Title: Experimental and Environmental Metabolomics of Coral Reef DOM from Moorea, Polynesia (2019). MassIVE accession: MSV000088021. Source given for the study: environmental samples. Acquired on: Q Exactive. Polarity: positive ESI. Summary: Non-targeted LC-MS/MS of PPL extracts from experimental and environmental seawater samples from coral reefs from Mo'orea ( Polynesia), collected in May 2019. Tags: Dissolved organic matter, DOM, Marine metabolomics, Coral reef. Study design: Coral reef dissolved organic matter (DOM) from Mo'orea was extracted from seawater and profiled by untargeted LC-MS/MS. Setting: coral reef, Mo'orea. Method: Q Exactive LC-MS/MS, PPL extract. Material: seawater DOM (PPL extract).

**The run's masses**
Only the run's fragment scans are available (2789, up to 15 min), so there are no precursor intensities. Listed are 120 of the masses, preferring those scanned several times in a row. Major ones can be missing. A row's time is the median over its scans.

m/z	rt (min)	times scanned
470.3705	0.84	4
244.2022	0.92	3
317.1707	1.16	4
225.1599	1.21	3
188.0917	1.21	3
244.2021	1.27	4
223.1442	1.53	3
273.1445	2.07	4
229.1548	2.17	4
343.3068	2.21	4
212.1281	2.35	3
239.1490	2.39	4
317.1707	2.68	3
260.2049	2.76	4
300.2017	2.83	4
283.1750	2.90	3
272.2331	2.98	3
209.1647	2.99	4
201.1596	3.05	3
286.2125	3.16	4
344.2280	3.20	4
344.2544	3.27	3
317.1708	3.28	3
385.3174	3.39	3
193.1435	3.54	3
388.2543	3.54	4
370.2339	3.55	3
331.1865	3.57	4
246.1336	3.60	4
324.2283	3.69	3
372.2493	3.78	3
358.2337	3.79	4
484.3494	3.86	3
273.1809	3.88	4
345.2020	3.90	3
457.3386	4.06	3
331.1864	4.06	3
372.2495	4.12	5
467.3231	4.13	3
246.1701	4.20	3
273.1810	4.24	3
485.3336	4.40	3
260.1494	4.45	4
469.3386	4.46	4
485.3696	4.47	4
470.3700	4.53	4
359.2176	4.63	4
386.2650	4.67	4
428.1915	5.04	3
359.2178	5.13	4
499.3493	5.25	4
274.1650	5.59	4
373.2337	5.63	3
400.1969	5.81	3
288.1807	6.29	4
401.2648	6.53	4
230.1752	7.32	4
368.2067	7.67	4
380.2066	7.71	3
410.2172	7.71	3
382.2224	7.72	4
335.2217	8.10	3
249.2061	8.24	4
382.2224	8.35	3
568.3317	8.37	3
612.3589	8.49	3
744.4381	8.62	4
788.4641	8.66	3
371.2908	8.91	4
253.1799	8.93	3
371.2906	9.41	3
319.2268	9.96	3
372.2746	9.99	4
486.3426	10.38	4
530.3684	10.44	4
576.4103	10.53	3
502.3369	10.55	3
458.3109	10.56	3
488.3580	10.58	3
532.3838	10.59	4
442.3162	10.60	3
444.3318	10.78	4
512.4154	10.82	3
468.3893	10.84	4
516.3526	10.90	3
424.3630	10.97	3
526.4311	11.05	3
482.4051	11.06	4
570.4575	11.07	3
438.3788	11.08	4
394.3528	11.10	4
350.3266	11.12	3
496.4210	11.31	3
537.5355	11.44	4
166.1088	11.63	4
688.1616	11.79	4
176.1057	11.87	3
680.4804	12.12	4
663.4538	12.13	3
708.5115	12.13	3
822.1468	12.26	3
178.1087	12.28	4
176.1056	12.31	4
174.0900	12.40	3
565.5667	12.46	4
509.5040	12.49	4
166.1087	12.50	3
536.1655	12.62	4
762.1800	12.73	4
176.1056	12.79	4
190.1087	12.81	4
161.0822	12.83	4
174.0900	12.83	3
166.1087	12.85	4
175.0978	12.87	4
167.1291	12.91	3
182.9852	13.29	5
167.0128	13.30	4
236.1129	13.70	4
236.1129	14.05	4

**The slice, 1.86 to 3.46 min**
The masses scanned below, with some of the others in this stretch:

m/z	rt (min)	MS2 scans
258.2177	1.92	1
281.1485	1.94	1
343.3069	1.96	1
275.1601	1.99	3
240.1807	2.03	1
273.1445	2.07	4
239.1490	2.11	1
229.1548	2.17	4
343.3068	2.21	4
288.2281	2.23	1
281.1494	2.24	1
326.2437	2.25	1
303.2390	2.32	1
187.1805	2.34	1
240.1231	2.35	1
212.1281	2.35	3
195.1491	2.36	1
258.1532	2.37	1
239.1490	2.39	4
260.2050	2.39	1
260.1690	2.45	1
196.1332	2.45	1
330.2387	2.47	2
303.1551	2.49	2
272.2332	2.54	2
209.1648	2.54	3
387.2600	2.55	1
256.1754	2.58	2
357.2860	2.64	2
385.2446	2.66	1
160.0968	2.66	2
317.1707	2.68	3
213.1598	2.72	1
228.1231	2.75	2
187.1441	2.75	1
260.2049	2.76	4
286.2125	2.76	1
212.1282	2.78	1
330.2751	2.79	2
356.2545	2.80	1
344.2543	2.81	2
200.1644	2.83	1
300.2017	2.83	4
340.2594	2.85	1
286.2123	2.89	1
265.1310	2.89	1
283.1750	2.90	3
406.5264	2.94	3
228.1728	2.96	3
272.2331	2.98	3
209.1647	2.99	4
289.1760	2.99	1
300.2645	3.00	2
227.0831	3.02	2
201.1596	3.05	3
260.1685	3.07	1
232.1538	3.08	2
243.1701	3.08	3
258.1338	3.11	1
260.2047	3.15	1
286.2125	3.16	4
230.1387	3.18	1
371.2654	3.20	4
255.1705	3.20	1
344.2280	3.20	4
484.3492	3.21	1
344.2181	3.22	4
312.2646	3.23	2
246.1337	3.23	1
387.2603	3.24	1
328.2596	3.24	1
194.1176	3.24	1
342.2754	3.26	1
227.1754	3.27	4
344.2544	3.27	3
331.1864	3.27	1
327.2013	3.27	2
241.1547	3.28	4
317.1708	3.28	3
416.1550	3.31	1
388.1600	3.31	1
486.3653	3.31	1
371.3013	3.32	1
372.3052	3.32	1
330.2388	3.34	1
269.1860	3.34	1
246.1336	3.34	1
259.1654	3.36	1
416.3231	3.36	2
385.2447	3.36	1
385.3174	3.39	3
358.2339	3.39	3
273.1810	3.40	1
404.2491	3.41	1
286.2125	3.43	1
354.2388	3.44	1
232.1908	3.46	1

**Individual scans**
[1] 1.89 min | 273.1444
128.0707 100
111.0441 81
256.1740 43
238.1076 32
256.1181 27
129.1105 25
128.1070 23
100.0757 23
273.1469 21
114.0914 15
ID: Likely formula C12H20N2O5 ([M+H]+, ion C12H21N2O5+).
Peaks:
273.1469 C12H21N2O5+ precursor
256.1181 C12H18NO5+ loss of NH3
238.1076 C12H16NO4+ loss of H2O + NH3
128.1070 C7H14NO+
128.0707 C6H10NO2+
114.0914 C6H12NO+
111.0441 C6H7O2+
100.0757 C5H10NO+

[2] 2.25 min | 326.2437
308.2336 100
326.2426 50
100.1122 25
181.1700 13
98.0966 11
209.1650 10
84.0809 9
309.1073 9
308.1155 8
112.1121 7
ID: Composition C17H32N3O3+; not identified further.
Ranked candidates for C17H31N3O3 [M+H]+:
O=C1CCCCNC(=O)CCCCC(=O)NCCCCCCN1 (in silico), p=11%
other, p=89%
Peaks:
326.2426 C17H32N3O3+ precursor
308.2336 C17H30N3O2+ loss of H2O
209.1650 C12H21N2O+
181.1700 C11H21N2+
112.1121 C7H14N+
100.1122 C6H14N+
98.0966 C6H12N+
84.0809 C5H10N+

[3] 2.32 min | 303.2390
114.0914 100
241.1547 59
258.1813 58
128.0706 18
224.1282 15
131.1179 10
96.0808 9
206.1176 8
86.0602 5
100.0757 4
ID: Losses from the precursor: C2H7N to 258.1813. Formula candidates: C14H31N4O3+ 0.53. If right, neutral C14H30N4O3, [M+H]+. Under C14H31N4O3+: assigned ions: 258.1813 C12H24N3O3+, 131.1179 C6H15N2O+, 128.0706 C6H10NO2+, 114.0914 C6H12NO+, 96.0808 C6H10N+, 86.0602 C4H8NO+.

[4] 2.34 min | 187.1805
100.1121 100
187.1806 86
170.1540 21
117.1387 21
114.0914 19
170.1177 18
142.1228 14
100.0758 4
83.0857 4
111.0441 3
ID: Likely formula C10H22N2O ([M+H]+, ion C10H23N2O+).
Ranked candidates for C10H22N2O [M+H]+:
N-(6-aminohexyl)butanamide, CCCC(=O)NCCCCCCN (in silico), p=17%
other, p=83%
Peaks:
187.1806 C10H23N2O+ precursor
170.1540 C10H20NO+ loss of NH3
142.1228 C8H16NO+ loss of C2H7N
117.1387 C6H17N2+ loss of C4H6O
114.0914 C6H12NO+ loss of C4H11N
100.1121 C6H14N+ loss of C4H9NO

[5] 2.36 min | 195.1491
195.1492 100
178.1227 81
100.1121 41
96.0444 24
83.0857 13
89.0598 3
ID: Composition C11H19N2O+; not identified further.
Peaks:
195.1492 C11H19N2O+ precursor
178.1227 C11H16NO+ loss of NH3
100.1121 C6H14N+ loss of C5H5NO
96.0444 C5H6NO+ loss of C6H13N
83.0857 C6H11+

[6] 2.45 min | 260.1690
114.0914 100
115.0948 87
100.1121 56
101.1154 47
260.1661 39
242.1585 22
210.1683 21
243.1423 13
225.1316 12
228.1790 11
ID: Losses from the precursor: NH3 to 243.1423, H2O to 242.1585, H2O + NH3 to 225.1316. By mass alone: 114.0914 C6H12NO+, 100.1121 C6H14N+.

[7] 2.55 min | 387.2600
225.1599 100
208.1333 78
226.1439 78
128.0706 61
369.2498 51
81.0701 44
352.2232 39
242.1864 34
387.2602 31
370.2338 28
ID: Likely formula C18H34N4O5 ([M+H]+, ion C18H35N4O5+).
Peaks:
387.2602 C18H35N4O5+ precursor
370.2338 C18H32N3O5+ loss of NH3
369.2498 C18H33N4O4+ loss of H2O
352.2232 C18H30N3O4+ loss of H2O + NH3
242.1864 C12H24N3O2+
226.1439 C12H20NO3+
225.1599 C12H21N2O2+
208.1333 C12H18NO2+
128.0706 C6H10NO2+
81.0701 C6H9+

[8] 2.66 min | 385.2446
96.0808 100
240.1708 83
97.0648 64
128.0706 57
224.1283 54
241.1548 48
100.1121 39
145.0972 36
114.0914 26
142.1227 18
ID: Likely formula C18H32N4O5 ([M+H]+, ion C18H33N4O5+).
Peaks:
241.1548 C12H21N2O3+
240.1708 C12H22N3O2+
224.1283 C12H18NO3+
145.0972 C6H13N2O2+
142.1227 C8H16NO+
128.0706 C6H10NO2+
114.0914 C6H12NO+
100.1121 C6H14N+
97.0648 C6H9O+
96.0808 C6H10N+

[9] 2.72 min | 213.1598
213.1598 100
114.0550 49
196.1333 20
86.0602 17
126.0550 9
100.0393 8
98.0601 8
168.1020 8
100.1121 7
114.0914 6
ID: Composition C11H21N2O2+; not identified further.
Peaks:
213.1598 C11H21N2O2+ precursor
196.1333 C11H18NO2+ loss of NH3
168.1020 C9H14NO2+ loss of C2H7N
126.0550 C6H8NO2+ loss of C5H13N
114.0914 C6H12NO+ loss of C5H9NO
114.0550 C5H8NO2+ loss of C6H13N
100.1121 C6H14N+
100.0393 C4H6NO2+
98.0601 C5H8NO+
86.0602 C4H8NO+

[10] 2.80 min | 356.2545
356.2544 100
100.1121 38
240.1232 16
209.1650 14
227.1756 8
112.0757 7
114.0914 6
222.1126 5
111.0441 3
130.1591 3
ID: Best ion formula, uncertain: C18H34N3O4+.
Peaks:
356.2544 C18H34N3O4+ precursor
240.1232 C12H18NO4+
227.1756 C12H23N2O2+
209.1650 C12H21N2O+
130.1591 C8H20N+
114.0914 C6H12NO+
112.0757 C6H10NO+
111.0441 C6H7O2+
100.1121 C6H14N+

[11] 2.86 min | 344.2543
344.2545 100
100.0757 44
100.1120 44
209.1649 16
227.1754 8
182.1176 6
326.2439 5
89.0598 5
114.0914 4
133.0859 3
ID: Likely formula C17H33N3O4 ([M+H]+, ion C17H34N3O4+).
Ranked candidates for C17H33N3O4 [M+H]+:
NCCCCCCNC(=O)CCCCC(=O)NCCCCC(=O)O (in silico), p=17%
other, p=83%
Peaks:
344.2545 C17H34N3O4+ precursor
326.2439 C17H32N3O3+ loss of H2O
227.1754 C12H23N2O2+
209.1649 C12H21N2O+
182.1176 C10H16NO2+
114.0914 C6H12NO+
100.1120 C6H14N+
100.0757 C5H10NO+

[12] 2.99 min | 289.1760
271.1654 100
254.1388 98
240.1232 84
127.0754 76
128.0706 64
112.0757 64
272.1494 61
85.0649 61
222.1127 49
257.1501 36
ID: Composition C13H25N2O5+; not identified further.
Peaks:
272.1494 C13H22NO5+ loss of NH3
271.1654 C13H23N2O4+ loss of H2O
257.1501 C12H21N2O4+ loss of CH4O
254.1388 C13H20NO4+ loss of H2O + NH3
240.1232 C12H18NO4+
222.1127 C12H16NO3+
128.0706 C6H10NO2+
127.0754 C7H11O2+
112.0757 C6H10NO+
85.0649 C5H9O+

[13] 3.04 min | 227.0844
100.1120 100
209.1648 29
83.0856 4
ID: Best ion formula, uncertain: C10H13N2O4+. The selected precursor is its M+2 isotope peak.

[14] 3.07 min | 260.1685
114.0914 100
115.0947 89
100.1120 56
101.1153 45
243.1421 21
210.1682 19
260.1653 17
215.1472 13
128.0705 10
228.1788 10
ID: Best ion formula, uncertain: C12H23N2O4+. The selected precursor is its M+1 isotope peak.

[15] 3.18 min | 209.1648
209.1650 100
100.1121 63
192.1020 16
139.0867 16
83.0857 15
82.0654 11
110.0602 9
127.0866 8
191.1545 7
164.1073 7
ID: Composition C12H21N2O+; not identified further.
Peaks:
209.1650 C12H21N2O+ precursor
191.1545 C12H19N2+ loss of H2O
164.1073 C10H14NO+ loss of C2H7N
139.0867 C7H11N2O+ loss of C5H10
127.0866 C6H11N2O+ loss of C6H10
110.0602 C6H8NO+ loss of C6H13N
100.1121 C6H14N+
83.0857 C6H11+
82.0654 C5H8N+

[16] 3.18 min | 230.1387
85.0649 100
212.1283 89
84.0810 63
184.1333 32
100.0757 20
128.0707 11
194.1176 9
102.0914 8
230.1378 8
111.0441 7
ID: Likely formula C11H19NO4 ([M+H]+, ion C11H20NO4+).
Peaks:
230.1378 C11H20NO4+ precursor
212.1283 C11H18NO3+ loss of H2O
194.1176 C11H16NO2+ loss of 2 H2O
184.1333 C10H18NO2+ loss of CH2O2
128.0707 C6H10NO2+
111.0441 C6H7O2+
102.0914 C5H12NO+
100.0757 C5H10NO+
85.0649 C5H9O+
84.0810 C5H10N+

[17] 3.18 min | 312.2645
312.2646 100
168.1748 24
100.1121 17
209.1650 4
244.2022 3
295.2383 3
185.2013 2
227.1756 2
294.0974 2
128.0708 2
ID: Composition C17H34N3O2+; not identified further.
Peaks:
312.2646 C17H34N3O2+ precursor
295.2383 C17H31N2O2+ loss of NH3
244.2022 C12H26N3O2+ loss of C5H8
227.1756 C12H23N2O2+ loss of C5H11N
209.1650 C12H21N2O+
185.2013 C11H25N2+
168.1748 C11H22N+
128.0708 C6H10NO2+
100.1121 C6H14N+

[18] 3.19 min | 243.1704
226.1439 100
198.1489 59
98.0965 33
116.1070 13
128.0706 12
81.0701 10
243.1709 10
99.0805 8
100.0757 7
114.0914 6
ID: Composition C12H23N2O3+; not identified further.
Peaks:
243.1709 C12H23N2O3+ precursor
226.1439 C12H20NO3+ loss of NH3
198.1489 C11H20NO2+ loss of CH3NO
128.0706 C6H10NO2+
116.1070 C6H14NO+
114.0914 C6H12NO+
100.0757 C5H10NO+
99.0805 C6H11O+
98.0965 C6H12N+
81.0701 C6H9+

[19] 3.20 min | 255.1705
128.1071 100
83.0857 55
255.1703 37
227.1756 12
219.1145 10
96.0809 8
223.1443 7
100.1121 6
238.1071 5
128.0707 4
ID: Composition C13H23N2O3+; not identified further. Another ion of the same compound would help confirm this.
Peaks:
255.1703 C13H23N2O3+ precursor
227.1756 C12H23N2O2+ loss of CO
223.1443 C12H19N2O2+ loss of CH4O
128.1071 C7H14NO+
128.0707 C6H10NO2+
100.1121 C6H14N+
96.0809 C6H10N+
83.0857 C6H11+

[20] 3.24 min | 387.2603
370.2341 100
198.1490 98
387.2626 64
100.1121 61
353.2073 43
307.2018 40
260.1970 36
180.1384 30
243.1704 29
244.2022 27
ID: Likely formula C18H34N4O5 ([M+H]+, ion C18H35N4O5+).
Peaks:
387.2626 C18H35N4O5+ precursor
370.2341 C18H32N3O5+ loss of NH3
307.2018 C17H27N2O3+
260.1970 C12H26N3O3+
244.2022 C12H26N3O2+
243.1704 C12H23N2O3+
198.1490 C11H20NO2+
180.1384 C11H18NO+
100.1121 C6H14N+

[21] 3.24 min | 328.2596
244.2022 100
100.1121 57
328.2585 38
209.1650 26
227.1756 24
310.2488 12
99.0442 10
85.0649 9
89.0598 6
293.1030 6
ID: Likely formula C17H33N3O3 ([M+H]+, ion C17H34N3O3+).
Peaks:
328.2585 C17H34N3O3+ precursor
310.2488 C17H32N3O2+ loss of H2O
244.2022 C12H26N3O2+ loss of C5H8O
227.1756 C12H23N2O2+
209.1650 C12H21N2O+
100.1121 C6H14N+
99.0442 C5H7O2+
85.0649 C5H9O+

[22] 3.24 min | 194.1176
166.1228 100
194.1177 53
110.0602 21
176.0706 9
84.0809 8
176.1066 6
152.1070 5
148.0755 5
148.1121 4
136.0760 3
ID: Composition C11H16NO2+; not identified further.
Peaks:
194.1177 C11H16NO2+ precursor
176.1066 C11H14NO+ loss of H2O
166.1228 C10H16NO+ loss of CO
152.1070 C9H14NO+ loss of C2H2O
148.1121 C10H14N+ loss of CH2O2
148.0755 C9H10NO+ loss of C2H6O
110.0602 C6H8NO+ loss of C5H8O
84.0809 C5H10N+

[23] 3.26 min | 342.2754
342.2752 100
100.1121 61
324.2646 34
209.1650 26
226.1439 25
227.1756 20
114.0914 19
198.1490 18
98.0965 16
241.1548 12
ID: Likely formula C18H35N3O3 ([M+H]+, ion C18H36N3O3+). Class: Fatty Acyls.
Peaks:
342.2752 C18H36N3O3+ precursor
324.2646 C18H34N3O2+ loss of H2O
241.1548 C12H21N2O3+
227.1756 C12H23N2O2+
226.1439 C12H20NO3+
209.1650 C12H21N2O+
198.1490 C11H20NO2+
114.0914 C6H12NO+
100.1121 C6H14N+
98.0965 C6H12N+

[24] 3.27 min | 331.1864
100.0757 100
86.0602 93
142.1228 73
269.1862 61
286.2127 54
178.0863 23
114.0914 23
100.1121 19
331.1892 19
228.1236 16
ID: Likely formula C15H26N2O6 ([M+H]+, ion C15H27N2O6+).
Peaks:
331.1892 C15H27N2O6+ precursor
269.1862 C14H25N2O3+ loss of CH2O3
228.1236 C11H18NO4+
178.0863 C10H12NO2+
142.1228 C8H16NO+
114.0914 C6H12NO+
100.1121 C6H14N+
100.0757 C5H10NO+
86.0602 C4H8NO+

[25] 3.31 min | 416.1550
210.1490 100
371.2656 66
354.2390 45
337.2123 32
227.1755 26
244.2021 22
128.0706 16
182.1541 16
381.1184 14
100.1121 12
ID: Best ion formula, uncertain: C18H26NO10+. Some main peaks are unassigned, so the spectrum may be mixed.

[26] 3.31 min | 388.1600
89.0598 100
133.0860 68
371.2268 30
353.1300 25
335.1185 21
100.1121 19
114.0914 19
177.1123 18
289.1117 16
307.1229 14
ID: Likely formula C17H22O9 ([M+NH4]+, ion C17H26NO9+). This scan alone may not settle the call.
Peaks:
177.1123 C8H17O4+
133.0860 C6H13O3+
89.0598 C4H9O2+

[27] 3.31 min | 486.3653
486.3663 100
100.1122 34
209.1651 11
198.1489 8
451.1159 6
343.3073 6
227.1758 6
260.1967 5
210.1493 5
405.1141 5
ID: Likely formula C24H47N5O5 ([M+H]+, ion C24H48N5O5+).
Peaks:
486.3663 C24H48N5O5+ precursor
343.3073 C18H39N4O2+
260.1967 C12H26N3O3+
227.1758 C12H23N2O2+
210.1493 C12H20NO2+
209.1651 C12H21N2O+
198.1489 C11H20NO2+
100.1122 C6H14N+

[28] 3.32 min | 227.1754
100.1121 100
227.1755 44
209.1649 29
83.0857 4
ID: Composition C12H23N2O2+; not identified further.
Peaks:
227.1755 C12H23N2O2+ precursor
209.1649 C12H21N2O+ loss of H2O
100.1121 C6H14N+
83.0857 C6H11+

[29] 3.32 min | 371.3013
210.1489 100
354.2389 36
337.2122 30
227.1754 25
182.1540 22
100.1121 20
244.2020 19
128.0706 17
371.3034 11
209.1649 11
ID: Likely formula C19H38N4O3 ([M+H]+, ion C19H39N4O3+). This scan alone may not settle the call.
Ranked candidates for C19H38N4O3 [M+H]+:
NCCCCCCNC(=O)CCCCC(=O)NCCCCCCNC=O (in silico), p=14%
other, p=86%
Peaks:
371.3034 C19H39N4O3+ precursor
244.2020 C12H26N3O2+
227.1754 C12H23N2O2+
210.1489 C12H20NO2+
209.1649 C12H21N2O+
182.1540 C11H20NO+
128.0706 C6H10NO2+
100.1121 C6H14N+

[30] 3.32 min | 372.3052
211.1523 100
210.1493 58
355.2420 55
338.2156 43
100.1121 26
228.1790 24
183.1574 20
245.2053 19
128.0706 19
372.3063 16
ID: By mass alone: 128.0706 C6H10NO2+, 100.1121 C6H14N+.

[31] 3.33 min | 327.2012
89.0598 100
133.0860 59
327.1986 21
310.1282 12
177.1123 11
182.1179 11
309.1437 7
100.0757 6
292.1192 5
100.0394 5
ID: [M+H]+ of C14H30O8; a weak lead is heptaethylene glycol, OCCOCCOCCOCCOCCOCCOCCO or something close to it.
Ranked candidates for C14H30O8 [M+H]+:
heptaethylene glycol, OCCOCCOCCOCCOCCOCCOCCO, p=13%
other, p=87%
Peaks:
327.1986 C14H31O8+ precursor
177.1123 C8H17O4+
133.0860 C6H13O3+
89.0598 C4H9O2+

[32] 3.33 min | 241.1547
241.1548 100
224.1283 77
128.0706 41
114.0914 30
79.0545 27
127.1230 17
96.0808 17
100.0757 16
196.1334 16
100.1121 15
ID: Composition C12H21N2O3+; not identified further.
Peaks:
241.1548 C12H21N2O3+ precursor
224.1283 C12H18NO3+ loss of NH3
196.1334 C11H18NO2+ loss of CH3NO
128.0706 C6H10NO2+
127.1230 C7H15N2+
114.0914 C6H12NO+
100.1121 C6H14N+
100.0757 C5H10NO+
96.0808 C6H10N+
79.0545 C6H7+

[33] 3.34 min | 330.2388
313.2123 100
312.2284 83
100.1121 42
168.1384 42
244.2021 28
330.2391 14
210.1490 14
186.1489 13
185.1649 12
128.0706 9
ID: Likely formula C16H31N3O4 ([M+H]+, ion C16H32N3O4+).
Peaks:
330.2391 C16H32N3O4+ precursor
313.2123 C16H29N2O4+ loss of NH3
312.2284 C16H30N3O3+ loss of H2O
244.2021 C12H26N3O2+ loss of C4H6O2
210.1490 C12H20NO2+
186.1489 C10H20NO2+
185.1649 C10H21N2O+
168.1384 C10H18NO+
128.0706 C6H10NO2+
100.1121 C6H14N+

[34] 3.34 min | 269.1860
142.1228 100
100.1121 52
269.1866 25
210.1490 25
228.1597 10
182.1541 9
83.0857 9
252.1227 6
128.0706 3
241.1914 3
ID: Formula candidates: C14H25N2O3+ 0.65. If right, neutral C14H24N2O3, [M+H]+. Under C14H25N2O3+: fragment formulas: 228.1597 C12H22NO3+, 210.1490 C12H20NO2+, 182.1541 C11H20NO+, 142.1228 C8H16NO+, 100.1121 C6H14N+, 83.0857 C6H11+.

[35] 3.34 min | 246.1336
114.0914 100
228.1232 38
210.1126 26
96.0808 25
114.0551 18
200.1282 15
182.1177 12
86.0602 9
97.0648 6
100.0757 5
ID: Likely formula C11H19NO5 ([M+H]+, ion C11H20NO5+). Class: Fatty Acyls.
Ranked candidates for C11H19NO5 [M+H]+:
6-(4-carboxybutanoylamino)hexanoic acid, O=C(O)CCCCCNC(=O)CCCC(=O)O (in silico), p=19%
other, p=81%
Peaks:
228.1232 C11H18NO4+ loss of H2O
210.1126 C11H16NO3+ loss of 2 H2O
200.1282 C10H18NO3+ loss of CH2O2
182.1177 C10H16NO2+ loss of CH2O2 + H2O
114.0914 C6H12NO+
114.0551 C5H8NO2+
100.0757 C5H10NO+
97.0648 C6H9O+
96.0808 C6H10N+
86.0602 C4H8NO+

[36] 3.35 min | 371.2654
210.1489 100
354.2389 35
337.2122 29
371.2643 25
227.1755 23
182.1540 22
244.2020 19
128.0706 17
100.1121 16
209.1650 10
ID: Composition C18H35N4O4+; not identified further.
Peaks:
371.2643 C18H35N4O4+ precursor
354.2389 C18H32N3O4+ loss of NH3
244.2020 C12H26N3O2+
227.1755 C12H23N2O2+
210.1489 C12H20NO2+
209.1650 C12H21N2O+
182.1540 C11H20NO+
128.0706 C6H10NO2+
100.1121 C6H14N+

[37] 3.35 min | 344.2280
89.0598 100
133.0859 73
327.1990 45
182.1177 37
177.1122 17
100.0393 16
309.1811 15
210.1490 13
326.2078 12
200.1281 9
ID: Elutes with scan 31, and together they fit one molecule, C14H30O8, as [M+H]+ there and [M+NH4]+ here. The ion is then C14H34NO8+.
Peaks:
210.1490 C12H20NO2+
182.1177 C10H16NO2+
177.1122 C8H17O4+
133.0859 C6H13O3+
89.0598 C4H9O2+

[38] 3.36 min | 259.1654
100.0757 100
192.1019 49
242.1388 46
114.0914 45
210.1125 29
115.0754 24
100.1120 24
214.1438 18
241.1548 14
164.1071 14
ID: Likely formula C12H22N2O4 ([M+H]+, ion C12H23N2O4+).
Peaks:
242.1388 C12H20NO4+ loss of NH3
241.1548 C12H21N2O3+ loss of H2O
214.1438 C11H20NO3+ loss of CH3NO
210.1125 C11H16NO3+
192.1019 C11H14NO2+
164.1071 C10H14NO+
115.0754 C6H11O2+
114.0914 C6H12NO+
100.1120 C6H14N+
100.0757 C5H10NO+

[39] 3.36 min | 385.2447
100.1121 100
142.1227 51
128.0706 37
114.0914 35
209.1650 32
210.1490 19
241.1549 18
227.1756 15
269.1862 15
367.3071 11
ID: Likely formula C18H32N4O5 ([M+H]+, ion C18H33N4O5+).
Peaks:
269.1862 C14H25N2O3+
241.1549 C12H21N2O3+
227.1756 C12H23N2O2+
210.1490 C12H20NO2+
209.1650 C12H21N2O+
142.1227 C8H16NO+
128.0706 C6H10NO2+
114.0914 C6H12NO+
100.1121 C6H14N+

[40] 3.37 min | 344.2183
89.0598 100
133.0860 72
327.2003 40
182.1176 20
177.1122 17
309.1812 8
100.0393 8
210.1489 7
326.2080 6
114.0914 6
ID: Composition C16H30N3O5+; not identified further.
Peaks:
326.2080 C16H28N3O4+ loss of H2O
309.1812 C16H25N2O4+ loss of H2O + NH3
210.1489 C12H20NO2+
182.1176 C10H16NO2+
177.1122 C8H17O4+
133.0860 C6H13O3+
114.0914 C6H12NO+
100.0393 C4H6NO2+
89.0598 C4H9O2+

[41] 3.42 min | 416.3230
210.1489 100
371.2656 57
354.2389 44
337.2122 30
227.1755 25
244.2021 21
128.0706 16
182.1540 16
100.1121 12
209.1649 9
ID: Losses from the precursor: C2H7N to 371.2656. By mass alone: 128.0706 C6H10NO2+, 100.1121 C6H14N+.

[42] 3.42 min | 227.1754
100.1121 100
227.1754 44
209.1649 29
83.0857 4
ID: Composition C12H23N2O2+; not identified further.
Peaks:
227.1754 C12H23N2O2+ precursor
209.1649 C12H21N2O+ loss of H2O
100.1121 C6H14N+
83.0857 C6H11+

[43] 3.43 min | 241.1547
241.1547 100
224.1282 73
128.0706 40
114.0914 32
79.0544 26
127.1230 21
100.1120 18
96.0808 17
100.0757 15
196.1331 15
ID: Composition C12H21N2O3+; not identified further.
Peaks:
241.1547 C12H21N2O3+ precursor
224.1282 C12H18NO3+ loss of NH3
196.1331 C11H18NO2+ loss of CH3NO
128.0706 C6H10NO2+
127.1230 C7H15N2+
114.0914 C6H12NO+
100.1120 C6H14N+
100.0757 C5H10NO+
96.0808 C6H10N+
79.0544 C6H7+

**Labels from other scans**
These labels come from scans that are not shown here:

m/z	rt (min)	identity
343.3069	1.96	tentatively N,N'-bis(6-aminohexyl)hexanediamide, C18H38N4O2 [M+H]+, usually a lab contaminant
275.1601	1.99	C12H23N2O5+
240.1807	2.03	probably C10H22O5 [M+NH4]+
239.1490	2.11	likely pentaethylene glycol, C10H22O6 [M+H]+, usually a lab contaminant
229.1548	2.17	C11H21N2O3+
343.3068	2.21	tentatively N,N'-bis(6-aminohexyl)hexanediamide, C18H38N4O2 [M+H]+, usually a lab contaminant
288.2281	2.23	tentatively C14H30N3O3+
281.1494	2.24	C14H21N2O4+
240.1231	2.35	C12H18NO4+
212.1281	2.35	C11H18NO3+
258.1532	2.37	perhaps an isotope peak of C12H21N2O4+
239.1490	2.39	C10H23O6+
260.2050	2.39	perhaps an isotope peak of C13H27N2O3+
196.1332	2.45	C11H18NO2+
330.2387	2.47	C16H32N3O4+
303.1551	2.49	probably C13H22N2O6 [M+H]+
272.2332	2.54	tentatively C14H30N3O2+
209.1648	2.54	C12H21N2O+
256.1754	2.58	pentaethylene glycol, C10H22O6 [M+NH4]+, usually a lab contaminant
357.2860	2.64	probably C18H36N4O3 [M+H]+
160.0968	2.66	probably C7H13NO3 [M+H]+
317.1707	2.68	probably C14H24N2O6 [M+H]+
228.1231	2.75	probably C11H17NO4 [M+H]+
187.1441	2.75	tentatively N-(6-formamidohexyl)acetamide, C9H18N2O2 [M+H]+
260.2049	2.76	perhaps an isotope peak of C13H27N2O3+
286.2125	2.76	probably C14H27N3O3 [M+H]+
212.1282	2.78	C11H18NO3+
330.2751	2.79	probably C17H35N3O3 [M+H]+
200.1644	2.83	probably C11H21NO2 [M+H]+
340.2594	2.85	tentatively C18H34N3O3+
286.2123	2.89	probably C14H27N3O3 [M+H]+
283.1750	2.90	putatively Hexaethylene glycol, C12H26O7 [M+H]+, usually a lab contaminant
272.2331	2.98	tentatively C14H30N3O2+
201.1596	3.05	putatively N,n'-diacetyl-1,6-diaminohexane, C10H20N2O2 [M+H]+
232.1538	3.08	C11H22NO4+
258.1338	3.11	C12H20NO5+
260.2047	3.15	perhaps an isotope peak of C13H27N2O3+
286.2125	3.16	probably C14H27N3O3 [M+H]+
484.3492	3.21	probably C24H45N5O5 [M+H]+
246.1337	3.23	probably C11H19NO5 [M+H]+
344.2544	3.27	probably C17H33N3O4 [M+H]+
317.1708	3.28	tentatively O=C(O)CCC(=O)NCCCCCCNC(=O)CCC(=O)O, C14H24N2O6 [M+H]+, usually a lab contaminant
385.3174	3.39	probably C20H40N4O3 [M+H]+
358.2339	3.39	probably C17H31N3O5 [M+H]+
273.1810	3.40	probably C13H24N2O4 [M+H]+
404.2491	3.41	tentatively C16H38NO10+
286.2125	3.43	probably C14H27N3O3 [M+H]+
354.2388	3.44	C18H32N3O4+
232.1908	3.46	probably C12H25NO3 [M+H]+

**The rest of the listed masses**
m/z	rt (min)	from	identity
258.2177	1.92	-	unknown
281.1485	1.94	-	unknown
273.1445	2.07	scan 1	probably C12H20N2O5 [M+H]+
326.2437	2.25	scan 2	C17H32N3O3+
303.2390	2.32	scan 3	unknown
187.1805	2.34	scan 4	probably C10H22N2O [M+H]+
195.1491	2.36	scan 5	C11H19N2O+
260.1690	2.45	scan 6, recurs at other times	unknown (perhaps background, or a peak's tail)
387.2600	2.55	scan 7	probably C18H34N4O5 [M+H]+
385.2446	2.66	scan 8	probably C18H32N4O5 [M+H]+
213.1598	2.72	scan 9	C11H21N2O2+
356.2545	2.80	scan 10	tentatively C18H34N3O4+
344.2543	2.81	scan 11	probably C17H33N3O4 [M+H]+
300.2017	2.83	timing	probably [M+NH4]+ of the molecule that gives 283.1750 (putatively Hexaethylene glycol), usually a lab contaminant
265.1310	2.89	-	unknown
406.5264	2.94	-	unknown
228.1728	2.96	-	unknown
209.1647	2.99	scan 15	C12H21N2O+
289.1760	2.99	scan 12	C13H25N2O5+
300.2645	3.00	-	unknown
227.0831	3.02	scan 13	perhaps an isotope peak of C10H13N2O4+
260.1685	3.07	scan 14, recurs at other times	perhaps an isotope peak of C12H23N2O4+ (perhaps background, or a peak's tail)
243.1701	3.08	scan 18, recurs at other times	C12H23N2O3+ (perhaps background, or a peak's tail)
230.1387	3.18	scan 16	probably C11H19NO4 [M+H]+
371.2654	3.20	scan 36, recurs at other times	C18H35N4O4+ (perhaps background, or a peak's tail)
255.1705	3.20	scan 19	probably C13H23N2O3+
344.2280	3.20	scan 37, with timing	probably [M+NH4]+ of the molecule that gives 327.2013 (tentatively heptaethylene glycol or an isomer), usually a lab contaminant
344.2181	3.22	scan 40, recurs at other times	C16H30N3O5+ (perhaps background, or a peak's tail)
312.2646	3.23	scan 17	C17H34N3O2+
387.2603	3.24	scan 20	probably C18H34N4O5 [M+H]+
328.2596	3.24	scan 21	probably C17H33N3O3 [M+H]+
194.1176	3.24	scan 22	C11H16NO2+
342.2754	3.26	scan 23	probably C18H35N3O3 [M+H]+
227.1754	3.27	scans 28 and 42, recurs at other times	C12H23N2O2+ (perhaps background, or a peak's tail)
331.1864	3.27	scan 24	probably C15H26N2O6 [M+H]+
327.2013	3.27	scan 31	tentatively heptaethylene glycol or an isomer, C14H30O8 [M+H]+, usually a lab contaminant
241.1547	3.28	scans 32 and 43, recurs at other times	C12H21N2O3+ (perhaps background, or a peak's tail)
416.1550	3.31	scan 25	tentatively C18H26NO10+ (the spectrum may be mixed)
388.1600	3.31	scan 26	probably C17H22O9 [M+NH4]+
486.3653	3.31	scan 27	probably C24H47N5O5 [M+H]+
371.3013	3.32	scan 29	probably C19H38N4O3 [M+H]+
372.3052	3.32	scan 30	unknown
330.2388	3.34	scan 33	probably C16H31N3O4 [M+H]+
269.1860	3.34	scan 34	unknown
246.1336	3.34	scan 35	probably C11H19NO5 [M+H]+
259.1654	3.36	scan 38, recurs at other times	probably C12H22N2O4 [M+H]+ (perhaps background, or a peak's tail)
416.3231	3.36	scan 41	unknown
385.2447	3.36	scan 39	probably C18H32N4O5 [M+H]+

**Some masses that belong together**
- At 2.90 min, 2 masses probably come from one molecule, putatively Hexaethylene glycol (C12H26O7), usually a lab contaminant: 283.1750 [M+H]+ and 300.2017 [M+NH4]+.
- At 3.27 min, 2 masses probably come from one molecule, tentatively heptaethylene glycol or an isomer (C14H30O8), usually a lab contaminant: 327.2013 [M+H]+ and 344.2280 [M+NH4]+.